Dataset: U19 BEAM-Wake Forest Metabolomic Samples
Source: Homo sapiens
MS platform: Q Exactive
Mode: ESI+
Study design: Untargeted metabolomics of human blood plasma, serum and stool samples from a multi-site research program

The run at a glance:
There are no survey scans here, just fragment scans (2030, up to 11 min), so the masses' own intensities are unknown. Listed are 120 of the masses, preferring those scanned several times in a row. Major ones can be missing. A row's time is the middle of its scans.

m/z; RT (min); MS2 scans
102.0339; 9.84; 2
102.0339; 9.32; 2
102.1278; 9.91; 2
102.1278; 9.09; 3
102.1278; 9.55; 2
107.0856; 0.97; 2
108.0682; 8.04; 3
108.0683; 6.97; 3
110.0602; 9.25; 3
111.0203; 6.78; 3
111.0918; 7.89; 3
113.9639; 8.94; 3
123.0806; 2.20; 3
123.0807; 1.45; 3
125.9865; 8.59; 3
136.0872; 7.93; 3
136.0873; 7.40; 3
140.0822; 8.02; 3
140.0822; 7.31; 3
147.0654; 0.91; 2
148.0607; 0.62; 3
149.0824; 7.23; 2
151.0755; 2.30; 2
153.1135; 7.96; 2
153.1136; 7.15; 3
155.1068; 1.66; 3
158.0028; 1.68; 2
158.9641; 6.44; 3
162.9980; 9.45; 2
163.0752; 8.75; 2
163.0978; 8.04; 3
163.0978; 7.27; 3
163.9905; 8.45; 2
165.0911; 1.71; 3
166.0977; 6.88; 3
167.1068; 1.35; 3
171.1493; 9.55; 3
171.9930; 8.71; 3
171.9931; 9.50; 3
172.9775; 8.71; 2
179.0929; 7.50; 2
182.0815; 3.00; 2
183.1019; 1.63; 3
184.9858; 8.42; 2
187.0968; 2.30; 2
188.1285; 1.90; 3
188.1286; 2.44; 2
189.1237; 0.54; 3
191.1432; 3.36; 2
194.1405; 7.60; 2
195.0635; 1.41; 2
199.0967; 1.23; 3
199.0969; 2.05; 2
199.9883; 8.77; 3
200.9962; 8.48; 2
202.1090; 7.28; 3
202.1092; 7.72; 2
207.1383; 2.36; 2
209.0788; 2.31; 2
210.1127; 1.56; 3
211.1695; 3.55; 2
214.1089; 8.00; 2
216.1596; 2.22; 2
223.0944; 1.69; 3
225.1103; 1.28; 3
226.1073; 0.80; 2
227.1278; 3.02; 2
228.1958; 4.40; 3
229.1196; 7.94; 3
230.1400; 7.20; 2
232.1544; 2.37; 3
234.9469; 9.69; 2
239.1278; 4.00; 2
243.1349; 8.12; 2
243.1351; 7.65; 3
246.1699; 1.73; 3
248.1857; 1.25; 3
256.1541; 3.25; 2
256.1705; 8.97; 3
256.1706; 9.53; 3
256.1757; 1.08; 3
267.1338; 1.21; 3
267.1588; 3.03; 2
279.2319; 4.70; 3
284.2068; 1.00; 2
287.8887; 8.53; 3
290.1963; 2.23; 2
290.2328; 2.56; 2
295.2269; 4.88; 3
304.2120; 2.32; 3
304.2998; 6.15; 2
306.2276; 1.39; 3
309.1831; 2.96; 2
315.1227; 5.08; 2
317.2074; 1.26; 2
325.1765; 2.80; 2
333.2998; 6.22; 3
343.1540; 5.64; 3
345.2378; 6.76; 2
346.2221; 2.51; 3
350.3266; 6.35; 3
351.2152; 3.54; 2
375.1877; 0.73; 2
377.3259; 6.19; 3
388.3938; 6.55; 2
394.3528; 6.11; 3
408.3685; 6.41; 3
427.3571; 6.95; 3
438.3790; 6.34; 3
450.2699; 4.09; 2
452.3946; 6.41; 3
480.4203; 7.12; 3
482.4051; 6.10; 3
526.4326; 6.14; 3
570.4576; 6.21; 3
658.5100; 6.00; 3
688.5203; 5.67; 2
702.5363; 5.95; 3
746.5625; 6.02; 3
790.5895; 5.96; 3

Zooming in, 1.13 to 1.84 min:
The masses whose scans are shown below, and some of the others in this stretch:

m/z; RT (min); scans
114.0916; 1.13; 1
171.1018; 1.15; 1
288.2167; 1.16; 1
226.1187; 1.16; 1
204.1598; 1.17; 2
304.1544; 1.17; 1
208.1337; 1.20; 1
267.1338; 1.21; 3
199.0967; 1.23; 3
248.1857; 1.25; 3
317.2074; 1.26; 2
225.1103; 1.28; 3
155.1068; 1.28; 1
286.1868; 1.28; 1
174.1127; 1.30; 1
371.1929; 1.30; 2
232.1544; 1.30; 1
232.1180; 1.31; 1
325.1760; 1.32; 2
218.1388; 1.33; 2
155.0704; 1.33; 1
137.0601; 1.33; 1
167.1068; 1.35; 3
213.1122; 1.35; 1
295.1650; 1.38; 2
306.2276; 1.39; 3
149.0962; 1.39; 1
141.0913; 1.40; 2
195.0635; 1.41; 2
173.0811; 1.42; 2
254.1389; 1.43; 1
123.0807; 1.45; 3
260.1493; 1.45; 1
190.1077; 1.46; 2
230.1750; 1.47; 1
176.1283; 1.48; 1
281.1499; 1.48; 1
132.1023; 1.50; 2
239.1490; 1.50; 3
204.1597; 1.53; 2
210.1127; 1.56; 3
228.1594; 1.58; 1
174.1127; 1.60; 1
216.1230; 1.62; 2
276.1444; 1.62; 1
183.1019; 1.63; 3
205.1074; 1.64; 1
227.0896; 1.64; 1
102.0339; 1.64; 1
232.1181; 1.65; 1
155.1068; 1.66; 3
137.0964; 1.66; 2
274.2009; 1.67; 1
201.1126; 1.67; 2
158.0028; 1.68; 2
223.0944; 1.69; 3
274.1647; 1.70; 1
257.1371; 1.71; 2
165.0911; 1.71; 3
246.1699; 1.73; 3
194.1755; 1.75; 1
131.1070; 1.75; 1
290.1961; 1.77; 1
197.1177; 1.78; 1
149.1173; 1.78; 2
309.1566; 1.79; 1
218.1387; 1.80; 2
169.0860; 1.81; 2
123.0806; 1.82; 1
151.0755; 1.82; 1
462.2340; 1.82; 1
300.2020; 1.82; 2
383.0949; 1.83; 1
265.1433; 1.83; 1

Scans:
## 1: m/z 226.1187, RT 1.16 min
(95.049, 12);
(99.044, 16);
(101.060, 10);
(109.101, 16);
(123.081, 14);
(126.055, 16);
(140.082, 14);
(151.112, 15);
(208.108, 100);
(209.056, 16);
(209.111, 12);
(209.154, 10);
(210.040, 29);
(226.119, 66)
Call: C10H16N3O3+; most likely C10H15N3O3 as [M+H]+. No structure assigned. Estimated probability 0.73.
Annotated peaks:
- 226.119 precursor
- 208.108 C10H14N3O2+
- 140.082 C6H10N3O+
- 126.055 C6H8NO2+
- 123.081 C8H11O+
- 109.101 C8H13+
- 101.060 C5H9O2+
- 99.044 C5H7O2+
- 95.049 C6H7O+

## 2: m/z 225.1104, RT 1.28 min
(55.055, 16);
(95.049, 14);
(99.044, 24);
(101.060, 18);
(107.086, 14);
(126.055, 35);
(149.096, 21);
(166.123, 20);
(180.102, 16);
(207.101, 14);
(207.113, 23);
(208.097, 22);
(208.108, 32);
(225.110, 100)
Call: Mass differences fit H2O to 207.101. Fragments with one fitting formula: 149.096 C10H13O+, 107.086 C8H11+, 101.060 C5H9O2+, 99.044 C5H7O2+, 95.049 C6H7O+, 55.055 C4H7+.

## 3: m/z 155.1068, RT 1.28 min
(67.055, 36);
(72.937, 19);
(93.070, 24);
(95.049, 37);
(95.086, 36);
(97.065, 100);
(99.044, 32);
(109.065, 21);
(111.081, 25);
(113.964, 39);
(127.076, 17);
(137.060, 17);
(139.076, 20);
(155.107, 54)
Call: C9H15O2+; most likely C9H14O2 as [M+H]+. No structure assigned. Estimated probability 0.87.
Annotated peaks:
- 155.107 precursor
- 139.076 C8H11O2+
- 127.076 C7H11O2+
- 111.081 C7H11O+
- 109.065 C7H9O+
- 99.044 C5H7O2+
- 97.065 C6H9O+
- 95.086 C7H11+
- 95.049 C6H7O+
- 93.070 C7H9+
- 67.055 C5H7+

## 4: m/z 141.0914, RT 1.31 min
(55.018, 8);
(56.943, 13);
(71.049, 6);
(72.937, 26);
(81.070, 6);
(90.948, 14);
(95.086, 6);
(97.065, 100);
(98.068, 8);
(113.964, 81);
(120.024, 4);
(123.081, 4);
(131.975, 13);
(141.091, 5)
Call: Ion formula C8H13O2+; adduct and structure open. Some main peaks are unassigned, so the spectrum may be mixed.

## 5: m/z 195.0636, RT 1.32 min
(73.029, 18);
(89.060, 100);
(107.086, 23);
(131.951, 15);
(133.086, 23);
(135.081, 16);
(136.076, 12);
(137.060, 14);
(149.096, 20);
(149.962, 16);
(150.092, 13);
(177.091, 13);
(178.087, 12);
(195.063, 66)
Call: Best ion formula, uncertain: C8H12NaO4+. Another ion of the same compound would help confirm this. Estimated probability 0.73.
Annotated peaks:
- 195.063 precursor
- 137.060 C8H9O2+
- 89.060 C4H9O2+
- 73.029 C3H5O2+

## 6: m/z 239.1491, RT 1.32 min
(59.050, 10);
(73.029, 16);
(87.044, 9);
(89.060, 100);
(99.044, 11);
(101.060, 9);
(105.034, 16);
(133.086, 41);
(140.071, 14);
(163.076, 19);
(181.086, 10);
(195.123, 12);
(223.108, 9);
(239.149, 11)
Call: C10H23O6+; most likely C10H22O6 as [M+H]+. No structure assigned. Estimated probability 0.77.
Structure candidates for C10H22O6 [M+H]+, most likely first:
- pentaethylene glycol, OCCOCCOCCOCCOCCO 0.43
- other 0.57
Annotated peaks:
- 239.149 precursor
- 195.123 C8H19O5+
- 133.086 C6H13O3+
- 105.034 C7H5O+
- 101.060 C5H9O2+
- 99.044 C5H7O2+
- 89.060 C4H9O2+
- 87.044 C4H7O2+
- 73.029 C3H5O2+
- 59.050 C3H7O+

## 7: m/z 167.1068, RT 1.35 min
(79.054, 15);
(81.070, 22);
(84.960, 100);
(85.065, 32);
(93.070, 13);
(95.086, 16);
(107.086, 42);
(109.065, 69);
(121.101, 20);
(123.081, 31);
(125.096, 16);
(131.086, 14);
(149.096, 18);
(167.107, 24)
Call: Mass differences fit H2O to 149.096, C2H2O to 125.096, CH2O2 to 121.101, C2H4O2 to 107.086. Fragments with one fitting formula: 149.096 C10H13O+, 125.096 C8H13O+, 123.081 C8H11O+, 121.101 C9H13+, 109.065 C7H9O+, 107.086 C8H11+, 95.086 C7H11+, 93.070 C7H9+, 85.065 C5H9O+, 81.070 C6H9+, 79.054 C6H7+.

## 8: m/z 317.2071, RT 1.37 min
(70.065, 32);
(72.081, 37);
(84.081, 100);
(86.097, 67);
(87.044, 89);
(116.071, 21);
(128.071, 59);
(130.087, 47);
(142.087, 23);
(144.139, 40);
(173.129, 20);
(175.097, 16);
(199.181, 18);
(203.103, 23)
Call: C15H29N2O5+; most likely C15H28N2O5 as [M+H]+. No structure assigned. Estimated probability 0.74.
Annotated peaks:
- 203.103 C8H15N2O4+
- 199.181 C11H23N2O+
- 175.097 C8H15O4+
- 173.129 C8H17N2O2+
- 144.139 C8H18NO+
- 142.087 C7H12NO2+
- 130.087 C6H12NO2+
- 128.071 C6H10NO2+
- 116.071 C5H10NO2+
- 87.044 C4H7O2+
- 86.097 C5H12N+
- 84.081 C5H10N+
- 72.081 C4H10N+
- 70.065 C4H8N+

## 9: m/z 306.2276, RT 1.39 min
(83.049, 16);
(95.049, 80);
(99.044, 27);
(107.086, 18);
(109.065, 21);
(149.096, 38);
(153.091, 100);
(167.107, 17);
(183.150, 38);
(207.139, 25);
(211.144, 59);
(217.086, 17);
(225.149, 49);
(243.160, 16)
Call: Best ion formula, uncertain: C15H32NO5+. Estimated probability 0.56.
Annotated peaks:
- 243.160 C13H23O4+
- 225.149 C13H21O3+
- 207.139 C13H19O2+
- 167.107 C10H15O2+
- 153.091 C9H13O2+
- 149.096 C10H13O+
- 109.065 C7H9O+
- 107.086 C8H11+
- 99.044 C5H7O2+
- 95.049 C6H7O+
- 83.049 C5H7O+

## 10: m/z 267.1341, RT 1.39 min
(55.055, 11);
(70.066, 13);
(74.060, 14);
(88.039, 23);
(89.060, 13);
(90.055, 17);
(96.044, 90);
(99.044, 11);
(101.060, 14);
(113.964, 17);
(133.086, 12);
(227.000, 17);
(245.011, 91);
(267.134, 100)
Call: C13H19N2O4+; most likely C13H18N2O4 as [M+H]+. No structure assigned. This scan alone may not settle the call. Estimated probability 0.77.
Annotated peaks:
- 267.134 precursor
- 133.086 C6H13O3+
- 101.060 C5H9O2+
- 99.044 C5H7O2+
- 96.044 C5H6NO+
- 90.055 C3H8NO2+
- 89.060 C4H9O2+
- 88.039 C3H6NO2+
- 74.060 C3H8NO+
- 70.066 C4H8N+
- 55.055 C4H7+

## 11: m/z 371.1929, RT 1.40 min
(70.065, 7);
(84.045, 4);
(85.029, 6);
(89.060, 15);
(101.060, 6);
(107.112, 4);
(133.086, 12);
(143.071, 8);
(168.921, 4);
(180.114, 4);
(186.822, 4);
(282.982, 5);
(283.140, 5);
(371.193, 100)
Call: Best ion formula, uncertain: C16H27N4O6+. This scan alone may not settle the call. Estimated probability 0.81.
Annotated peaks:
- 371.193 precursor
- 283.140 C12H19N4O4+
- 143.071 C7H11O3+
- 133.086 C6H13O3+
- 101.060 C5H9O2+
- 89.060 C4H9O2+
- 85.029 C4H5O2+
- 84.045 C4H6NO+
- 70.065 C4H8N+

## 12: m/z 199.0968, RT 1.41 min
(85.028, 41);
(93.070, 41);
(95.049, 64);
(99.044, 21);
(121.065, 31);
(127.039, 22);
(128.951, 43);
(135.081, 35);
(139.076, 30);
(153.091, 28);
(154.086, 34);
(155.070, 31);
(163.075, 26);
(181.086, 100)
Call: Mass differences fit H2O to 181.086, CH2O2 to 153.091, C2H4O2 to 139.076, CH2O2 + H2O to 135.081. Fragments with one fitting formula: 155.070 C8H11O3+, 154.086 C8H12NO2+, 139.076 C8H11O2+, 135.081 C9H11O+, 127.039 C6H7O3+, 121.065 C8H9O+, 99.044 C5H7O2+, 95.049 C6H7O+, 93.070 C7H9+, 85.028 C4H5O2+.

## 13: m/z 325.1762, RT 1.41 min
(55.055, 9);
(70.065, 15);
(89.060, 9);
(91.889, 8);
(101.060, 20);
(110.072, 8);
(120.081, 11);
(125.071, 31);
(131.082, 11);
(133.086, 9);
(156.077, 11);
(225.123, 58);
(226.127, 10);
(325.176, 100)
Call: C16H25N2O5+; most likely C16H24N2O5 as [M+H]+. No structure assigned. This scan alone may not settle the call. Estimated probability 0.75.
Annotated peaks:
- 325.176 precursor
- 225.123 C11H17N2O3+
- 133.086 C6H13O3+
- 131.082 C5H11N2O2+
- 125.071 C6H9N2O+
- 120.081 C8H10N+
- 101.060 C5H9O2+
- 89.060 C4H9O2+
- 70.065 C4H8N+
- 55.055 C4H7+

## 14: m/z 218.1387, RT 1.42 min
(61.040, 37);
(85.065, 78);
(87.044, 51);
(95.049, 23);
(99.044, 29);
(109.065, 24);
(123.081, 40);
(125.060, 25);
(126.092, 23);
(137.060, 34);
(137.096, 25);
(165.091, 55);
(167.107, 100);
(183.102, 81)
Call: Ion formula C10H20NO4+; adduct and structure open. Estimated probability 1.00.
Annotated peaks:
- 183.102 C10H15O3+
- 165.091 C10H13O2+
- 137.096 C9H13O+
- 137.060 C8H9O2+
- 125.060 C7H9O2+
- 123.081 C8H11O+
- 109.065 C7H9O+
- 99.044 C5H7O2+
- 95.049 C6H7O+
- 87.044 C4H7O2+
- 85.065 C5H9O+

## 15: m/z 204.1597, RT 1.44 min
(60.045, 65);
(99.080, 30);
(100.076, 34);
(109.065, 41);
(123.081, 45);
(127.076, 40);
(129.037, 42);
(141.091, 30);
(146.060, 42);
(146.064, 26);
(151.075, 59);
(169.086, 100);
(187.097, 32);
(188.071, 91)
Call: Ion formula C10H22NO3+; adduct and structure open. This scan alone may not settle the call. Some main peaks are unassigned, so the spectrum may be mixed.

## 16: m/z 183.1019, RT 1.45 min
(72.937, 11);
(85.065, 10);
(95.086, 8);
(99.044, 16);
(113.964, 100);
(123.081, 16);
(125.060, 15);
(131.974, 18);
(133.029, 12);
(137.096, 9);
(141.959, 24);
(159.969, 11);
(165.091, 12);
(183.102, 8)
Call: C10H15O3+; most likely C10H14O3 as [M+H]+. No structure assigned. Some main peaks are unassigned, so the spectrum may be mixed.

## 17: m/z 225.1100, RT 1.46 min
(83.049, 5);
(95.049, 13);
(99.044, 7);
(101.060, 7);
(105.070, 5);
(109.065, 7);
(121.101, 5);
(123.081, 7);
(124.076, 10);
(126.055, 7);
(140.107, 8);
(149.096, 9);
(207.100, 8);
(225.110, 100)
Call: C10H18NaO4+; most likely C10H18O4 as [M+Na]+. No structure assigned. This scan alone may not settle the call. Estimated probability 0.77.
Annotated peaks:
- 225.110 precursor
- 207.100 C10H16NaO3+
- 149.096 C10H13O+
- 123.081 C8H11O+
- 121.101 C9H13+
- 109.065 C7H9O+
- 105.070 C8H9+
- 101.060 C5H9O2+
- 99.044 C5H7O2+
- 95.049 C6H7O+
- 83.049 C5H7O+

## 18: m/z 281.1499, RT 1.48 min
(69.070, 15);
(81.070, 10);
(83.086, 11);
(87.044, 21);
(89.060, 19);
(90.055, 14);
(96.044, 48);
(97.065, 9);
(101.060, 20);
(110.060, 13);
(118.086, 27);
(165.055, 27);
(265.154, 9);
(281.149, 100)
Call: Ion formula C14H21N2O4+; adduct and structure open. Estimated probability 0.97.
Structure candidates for C14H20N2O4 [M+H]+, most likely first:
- 2-(5-aminopentanoylamino)-3-(4-hydroxyphenyl)propanoic acid, NCCCCC(=O)NC(Cc1ccc(O)cc1)C(=O)O 0.11
- Val-Tyr, CC(C)C(N)C(=O)NC(Cc1ccc(O)cc1)C(=O)O 0.05
- other 0.84
Annotated peaks:
- 281.149 precursor
- 165.055 C9H9O3+
- 118.086 C5H12NO2+
- 110.060 C6H8NO+
- 101.060 C5H9O2+
- 97.065 C6H9O+
- 96.044 C5H6NO+
- 90.055 C3H8NO2+
- 87.044 C4H7O2+
- 83.086 C6H11+
- 81.070 C6H9+
- 69.070 C5H9+

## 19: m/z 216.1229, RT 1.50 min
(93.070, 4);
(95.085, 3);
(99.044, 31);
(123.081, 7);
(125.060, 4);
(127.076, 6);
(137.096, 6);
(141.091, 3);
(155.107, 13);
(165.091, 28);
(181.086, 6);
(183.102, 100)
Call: Ion formula C10H18NO4+; adduct and structure open.

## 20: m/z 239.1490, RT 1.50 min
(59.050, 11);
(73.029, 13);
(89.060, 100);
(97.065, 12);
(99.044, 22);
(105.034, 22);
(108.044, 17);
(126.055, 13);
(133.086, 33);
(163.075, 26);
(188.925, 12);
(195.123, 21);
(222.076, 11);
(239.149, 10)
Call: Best ion formula, uncertain: C10H23O6+. Estimated probability 0.81.
Structure candidates for C10H22O6 [M+H]+, most likely first:
- pentaethylene glycol, OCCOCCOCCOCCOCCO 0.43
- COCC(O)COCCOCCOCCO 0.03
- 4-[2-[2-(2-hydroxyethoxy)ethoxy]ethoxy]butane-1,3-diol, OCCOCCOCCOCC(O)CCO 0.03
- other 0.51
Annotated peaks:
- 239.149 precursor
- 195.123 C8H19O5+
- 133.086 C6H13O3+
- 105.034 C7H5O+
- 99.044 C5H7O2+
- 97.065 C6H9O+
- 89.060 C4H9O2+
- 73.029 C3H5O2+
- 59.050 C3H7O+

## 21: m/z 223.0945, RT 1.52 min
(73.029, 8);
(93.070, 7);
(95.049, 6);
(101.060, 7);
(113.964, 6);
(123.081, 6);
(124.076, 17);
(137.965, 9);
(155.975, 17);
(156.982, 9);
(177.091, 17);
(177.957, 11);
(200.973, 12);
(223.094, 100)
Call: Best ion formula, uncertain: C10H16NaO4+. This scan alone may not settle the call.

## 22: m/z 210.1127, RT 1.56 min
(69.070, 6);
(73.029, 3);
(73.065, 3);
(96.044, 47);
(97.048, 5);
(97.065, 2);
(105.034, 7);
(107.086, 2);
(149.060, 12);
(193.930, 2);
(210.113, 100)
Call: Ion formula C11H16NO3+; adduct and structure open. Estimated probability 0.98.
Annotated peaks:
- 210.113 precursor
- 149.060 C9H9O2+
- 105.034 C7H5O+
- 97.065 C6H9O+
- 96.044 C5H6NO+
- 73.065 C4H9O+
- 73.029 C3H5O2+
- 69.070 C5H9+

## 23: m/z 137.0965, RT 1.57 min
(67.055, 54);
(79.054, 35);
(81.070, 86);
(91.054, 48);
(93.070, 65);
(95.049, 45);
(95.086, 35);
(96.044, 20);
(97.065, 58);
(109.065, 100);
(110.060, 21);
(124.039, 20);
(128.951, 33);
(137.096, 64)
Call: Ion formula C9H13O+; adduct and structure open. Possibly formed in the source. Estimated probability 1.00.
Annotated peaks:
- 137.096 precursor
- 109.065 C7H9O+
- 97.065 C6H9O+
- 95.086 C7H11+
- 95.049 C6H7O+
- 93.070 C7H9+
- 91.054 C7H7+
- 81.070 C6H9+
- 79.054 C6H7+
- 67.055 C5H7+

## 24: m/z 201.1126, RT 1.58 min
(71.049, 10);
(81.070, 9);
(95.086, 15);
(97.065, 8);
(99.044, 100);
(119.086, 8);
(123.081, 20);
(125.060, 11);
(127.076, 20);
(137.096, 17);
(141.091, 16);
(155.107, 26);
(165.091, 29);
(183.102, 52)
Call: C10H17O4+; most likely C10H16O4 as [M+H]+. No structure assigned. Estimated probability 0.91.
Structure candidates for C10H16O4 [M+H]+, most likely first:
- 6,9-dioxo-decanoic acid, CC(=O)CCC(=O)CCCCC(=O)O 0.31
- other 0.69
Annotated peaks:
- 183.102 C10H15O3+
- 165.091 C10H13O2+
- 155.107 C9H15O2+
- 141.091 C8H13O2+
- 137.096 C9H13O+
- 127.076 C7H11O2+
- 125.060 C7H9O2+
- 123.081 C8H11O+
- 119.086 C9H11+
- 99.044 C5H7O2+
- 97.065 C6H9O+
- 95.086 C7H11+
- 81.070 C6H9+
- 71.049 C4H7O+

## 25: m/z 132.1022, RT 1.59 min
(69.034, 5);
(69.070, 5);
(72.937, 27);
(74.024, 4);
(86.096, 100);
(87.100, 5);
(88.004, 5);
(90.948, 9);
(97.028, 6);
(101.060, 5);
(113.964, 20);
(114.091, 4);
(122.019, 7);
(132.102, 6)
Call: C6H14NO2+; most likely C6H13NO2 as [M+H]+. No structure assigned. Estimated probability 0.97.
Structure candidates for C6H13NO2 [M+H]+, most likely first:
- Leucine, CC(C)CC(N)C(=O)O 0.22
- Isoleucine, CCC(C)C(N)C(=O)O 0.12
- Norleucine, CCCCC(N)C(=O)O 0.05
- other 0.61
Annotated peaks:
- 132.102 precursor
- 114.091 C6H12NO+
- 101.060 C5H9O2+
- 86.096 C5H12N+
- 74.024 C2H4NO2+
- 69.070 C5H9+
- 69.034 C4H5O+

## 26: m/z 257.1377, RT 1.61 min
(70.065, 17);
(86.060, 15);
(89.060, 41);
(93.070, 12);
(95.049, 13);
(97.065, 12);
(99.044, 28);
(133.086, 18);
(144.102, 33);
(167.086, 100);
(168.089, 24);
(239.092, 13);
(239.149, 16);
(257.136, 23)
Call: Fragments with one fitting formula: 133.086 C6H13O3+, 99.044 C5H7O2+, 97.065 C6H9O+, 95.049 C6H7O+, 93.070 C7H9+, 89.060 C4H9O2+, 86.060 C4H8NO+, 70.065 C4H8N+.

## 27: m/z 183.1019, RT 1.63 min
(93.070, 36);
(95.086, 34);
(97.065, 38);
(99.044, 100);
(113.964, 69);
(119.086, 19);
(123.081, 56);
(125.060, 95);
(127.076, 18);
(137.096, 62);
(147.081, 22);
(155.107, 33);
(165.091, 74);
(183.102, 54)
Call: Appears at about the same time as scan 24, and the two masses fit one molecule, C10H16O4, as [M+H]+ there and [M+H-H2O]+ here. So this ion is probably C10H15O3+.
Annotated peaks:
- 183.102 precursor
- 165.091 C10H13O2+
- 155.107 C9H15O2+
- 147.081 C10H11O+
- 137.096 C9H13O+
- 127.076 C7H11O2+
- 125.060 C7H9O2+
- 123.081 C8H11O+
- 119.086 C9H11+
- 99.044 C5H7O2+
- 97.065 C6H9O+
- 95.086 C7H11+
- 93.070 C7H9+

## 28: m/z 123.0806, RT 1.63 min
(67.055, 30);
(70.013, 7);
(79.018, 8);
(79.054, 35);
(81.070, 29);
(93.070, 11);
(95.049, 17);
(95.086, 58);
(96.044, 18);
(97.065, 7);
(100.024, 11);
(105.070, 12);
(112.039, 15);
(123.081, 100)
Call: C8H11O+; most likely C8H10O as [M+H]+. No structure assigned. Estimated probability 0.83.
Annotated peaks:
- 123.081 precursor
- 105.070 C8H9+
- 97.065 C6H9O+
- 95.086 C7H11+
- 95.049 C6H7O+
- 93.070 C7H9+
- 81.070 C6H9+
- 79.054 C6H7+
- 79.018 C5H3O+
- 67.055 C5H7+

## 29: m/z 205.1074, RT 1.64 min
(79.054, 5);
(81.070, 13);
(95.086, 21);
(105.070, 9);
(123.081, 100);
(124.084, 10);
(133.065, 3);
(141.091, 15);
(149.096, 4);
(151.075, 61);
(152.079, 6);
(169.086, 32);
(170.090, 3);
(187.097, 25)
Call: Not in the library, but it fragments like Hydroxysebacic acid (O=C(O)CCCCCCC(O)CC(=O)O) offset by -14.0157 = -CH2. That gives C9H16O5 ([M+H]+). The scaffold is a hypothesis.
Annotated peaks:
- 187.097 C9H15O4+
- 169.086 C9H13O3+
- 151.075 C9H11O2+
- 141.091 C8H13O2+
- 133.065 C9H9O+
- 123.081 C8H11O+
- 105.070 C8H9+
- 95.086 C7H11+
- 81.070 C6H9+
- 79.054 C6H7+

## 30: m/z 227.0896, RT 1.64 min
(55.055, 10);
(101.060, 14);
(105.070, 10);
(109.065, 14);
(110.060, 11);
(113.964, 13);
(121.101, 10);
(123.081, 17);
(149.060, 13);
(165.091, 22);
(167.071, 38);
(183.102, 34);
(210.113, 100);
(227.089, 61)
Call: Appears at about the same time as scan 29, and the two masses fit one molecule, C9H16O5, as [M+H]+ there and [M+Na]+ here. The ion is then C9H16NaO5+.

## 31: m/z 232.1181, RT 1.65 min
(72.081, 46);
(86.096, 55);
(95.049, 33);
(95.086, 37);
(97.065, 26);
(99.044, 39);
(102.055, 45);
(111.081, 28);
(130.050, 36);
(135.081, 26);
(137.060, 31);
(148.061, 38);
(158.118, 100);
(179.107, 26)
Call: Best ion formula, uncertain: C10H18NO5+. Estimated probability 0.88.
Annotated peaks:
- 158.118 C8H16NO2+
- 148.061 C5H10NO4+
- 137.060 C8H9O2+
- 135.081 C9H11O+
- 130.050 C5H8NO3+
- 111.081 C7H11O+
- 102.055 C4H8NO2+
- 99.044 C5H7O2+
- 97.065 C6H9O+
- 95.086 C7H11+
- 95.049 C6H7O+
- 86.096 C5H12N+
- 72.081 C4H10N+

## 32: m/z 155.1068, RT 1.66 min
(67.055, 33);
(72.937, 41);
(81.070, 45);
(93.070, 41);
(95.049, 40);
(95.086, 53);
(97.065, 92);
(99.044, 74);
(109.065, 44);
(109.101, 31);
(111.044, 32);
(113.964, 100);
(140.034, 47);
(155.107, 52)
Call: C9H15O2+; most likely C9H14O2 as [M+H]+. No structure assigned. Estimated probability 0.96.
Annotated peaks:
- 155.107 precursor
- 111.044 C6H7O2+
- 109.101 C8H13+
- 109.065 C7H9O+
- 99.044 C5H7O2+
- 97.065 C6H9O+
- 95.086 C7H11+
- 95.049 C6H7O+
- 93.070 C7H9+
- 81.070 C6H9+
- 67.055 C5H7+

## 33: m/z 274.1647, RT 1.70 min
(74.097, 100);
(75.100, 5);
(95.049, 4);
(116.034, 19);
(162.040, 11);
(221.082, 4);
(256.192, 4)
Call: Ion formula C13H24NO5+; adduct and structure open. Estimated probability 0.94.
Annotated peaks:
- 162.040 C5H8NO5+
- 116.034 C4H6NO3+
- 74.097 C4H12N+

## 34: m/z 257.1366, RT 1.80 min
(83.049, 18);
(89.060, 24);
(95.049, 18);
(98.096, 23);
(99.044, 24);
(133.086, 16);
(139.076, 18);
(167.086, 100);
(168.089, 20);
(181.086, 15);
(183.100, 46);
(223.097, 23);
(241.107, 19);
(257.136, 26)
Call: Fragments with one fitting formula: 133.086 C6H13O3+, 99.044 C5H7O2+, 98.096 C6H12N+, 95.049 C6H7O+, 89.060 C4H9O2+, 83.049 C5H7O+.

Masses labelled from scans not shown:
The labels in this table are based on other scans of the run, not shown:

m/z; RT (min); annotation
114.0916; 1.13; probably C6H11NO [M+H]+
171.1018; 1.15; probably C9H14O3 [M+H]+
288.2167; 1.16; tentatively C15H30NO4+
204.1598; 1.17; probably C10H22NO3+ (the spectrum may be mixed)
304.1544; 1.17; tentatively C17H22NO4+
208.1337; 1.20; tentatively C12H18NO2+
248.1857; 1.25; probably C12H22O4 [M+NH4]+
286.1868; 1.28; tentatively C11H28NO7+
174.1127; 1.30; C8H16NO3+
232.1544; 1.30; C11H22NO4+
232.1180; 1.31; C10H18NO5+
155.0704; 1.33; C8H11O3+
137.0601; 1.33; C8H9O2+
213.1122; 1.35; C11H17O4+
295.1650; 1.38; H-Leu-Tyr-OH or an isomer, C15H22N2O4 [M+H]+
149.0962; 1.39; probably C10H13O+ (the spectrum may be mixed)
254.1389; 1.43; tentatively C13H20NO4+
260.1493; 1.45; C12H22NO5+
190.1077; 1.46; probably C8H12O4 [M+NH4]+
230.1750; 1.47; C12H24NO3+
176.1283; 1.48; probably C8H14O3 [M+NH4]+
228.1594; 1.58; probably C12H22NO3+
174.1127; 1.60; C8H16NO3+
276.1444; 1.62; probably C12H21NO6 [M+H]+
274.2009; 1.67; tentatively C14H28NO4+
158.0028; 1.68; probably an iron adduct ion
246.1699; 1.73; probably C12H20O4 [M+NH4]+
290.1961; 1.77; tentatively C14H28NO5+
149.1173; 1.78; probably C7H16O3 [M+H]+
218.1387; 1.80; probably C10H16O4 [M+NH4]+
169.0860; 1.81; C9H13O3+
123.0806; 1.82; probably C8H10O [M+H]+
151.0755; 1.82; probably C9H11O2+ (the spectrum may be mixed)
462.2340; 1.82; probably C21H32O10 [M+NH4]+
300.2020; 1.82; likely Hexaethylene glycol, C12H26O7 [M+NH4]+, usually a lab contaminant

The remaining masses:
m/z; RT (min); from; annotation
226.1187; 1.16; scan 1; probably C10H15N3O3 [M+H]+
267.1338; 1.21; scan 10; probably C13H18N2O4 [M+H]+
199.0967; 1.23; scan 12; no label
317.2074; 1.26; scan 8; probably C15H28N2O5 [M+H]+
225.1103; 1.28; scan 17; probably C10H18O4 [M+Na]+
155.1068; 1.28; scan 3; probably C9H14O2 [M+H]+
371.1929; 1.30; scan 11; tentatively C16H27N4O6+
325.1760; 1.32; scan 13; probably C16H24N2O5 [M+H]+
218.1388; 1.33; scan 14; C10H20NO4+
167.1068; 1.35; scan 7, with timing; probably [M+H-2H2O]+ of the molecule that gives 225.1103 (C10H18O4)
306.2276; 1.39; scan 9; tentatively C15H32NO5+
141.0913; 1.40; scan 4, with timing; probably [M+H-H2O]+ of the molecule that gives 176.1283 (C8H14O3)
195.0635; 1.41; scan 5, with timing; probably [M+Na]+ of the molecule that gives 190.1077 (C8H12O4)
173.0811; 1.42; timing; probably [M+H]+ of the molecule that gives 190.1077 (C8H12O4)
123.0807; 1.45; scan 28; probably C8H10O [M+H]+
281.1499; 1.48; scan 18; C14H21N2O4+
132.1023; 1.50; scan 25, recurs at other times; probably C6H13NO2 [M+H]+ (perhaps background, or a peak's tail)
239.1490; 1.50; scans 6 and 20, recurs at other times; probably C10H22O6 [M+H]+ (perhaps background, or a peak's tail)
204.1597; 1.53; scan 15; probably C10H22NO3+ (the spectrum may be mixed)
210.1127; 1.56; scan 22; C11H16NO3+
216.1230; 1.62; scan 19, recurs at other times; probably C10H18NO4+ (perhaps background, or a peak's tail)
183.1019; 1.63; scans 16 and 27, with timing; probably [M+H-H2O]+ of the molecule that gives 201.1126 (C10H16O4)
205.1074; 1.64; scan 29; probably C9H16O5 [M+H]+
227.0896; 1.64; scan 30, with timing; probably [M+Na]+ of the molecule that gives 205.1074 (C9H16O5)
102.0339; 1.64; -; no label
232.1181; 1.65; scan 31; tentatively C10H18NO5+
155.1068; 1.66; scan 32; probably C9H14O2 [M+H]+
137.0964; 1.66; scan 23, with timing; probably [M+H-H2O]+ of the molecule that gives 155.1068 (C9H14O2)
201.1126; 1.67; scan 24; probably C10H16O4 [M+H]+
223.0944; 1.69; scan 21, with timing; probably [M+Na]+ of the molecule that gives 201.1126 (C10H16O4)
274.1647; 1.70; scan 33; C13H24NO5+
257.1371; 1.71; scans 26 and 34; no label
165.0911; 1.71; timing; probably [M+H-2H2O]+ of the molecule that gives 201.1126 (C10H16O4)
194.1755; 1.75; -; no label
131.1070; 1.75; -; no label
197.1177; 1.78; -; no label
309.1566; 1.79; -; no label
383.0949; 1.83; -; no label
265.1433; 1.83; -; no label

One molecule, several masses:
- At 1.28 min, 2 masses probably come from one molecule, C10H18O4: 225.1103 [M+Na]+ and 167.1068 [M+H-2H2O]+.
- At 1.46 min, 3 masses probably come from one molecule, C8H12O4: 190.1077 [M+NH4]+, 173.0811 [M+H]+ and 195.0635 [M+Na]+.
- At 1.48 min, 2 masses probably come from one molecule, C8H14O3: 176.1283 [M+NH4]+ and 141.0913 [M+H-H2O]+.
- At 1.64 min, 2 masses probably come from one molecule, C9H16O5: 205.1074 [M+H]+ and 227.0896 [M+Na]+.
- At 1.66 min, 2 masses probably come from one molecule, C9H14O2: 155.1068 [M+H]+ and 137.0964 [M+H-H2O]+.
- At 1.67 min, 4 masses probably come from one molecule, C10H16O4: 201.1126 [M+H]+, 223.0944 [M+Na]+, 183.1019 [M+H-H2O]+ and 165.0911 [M+H-2H2O]+.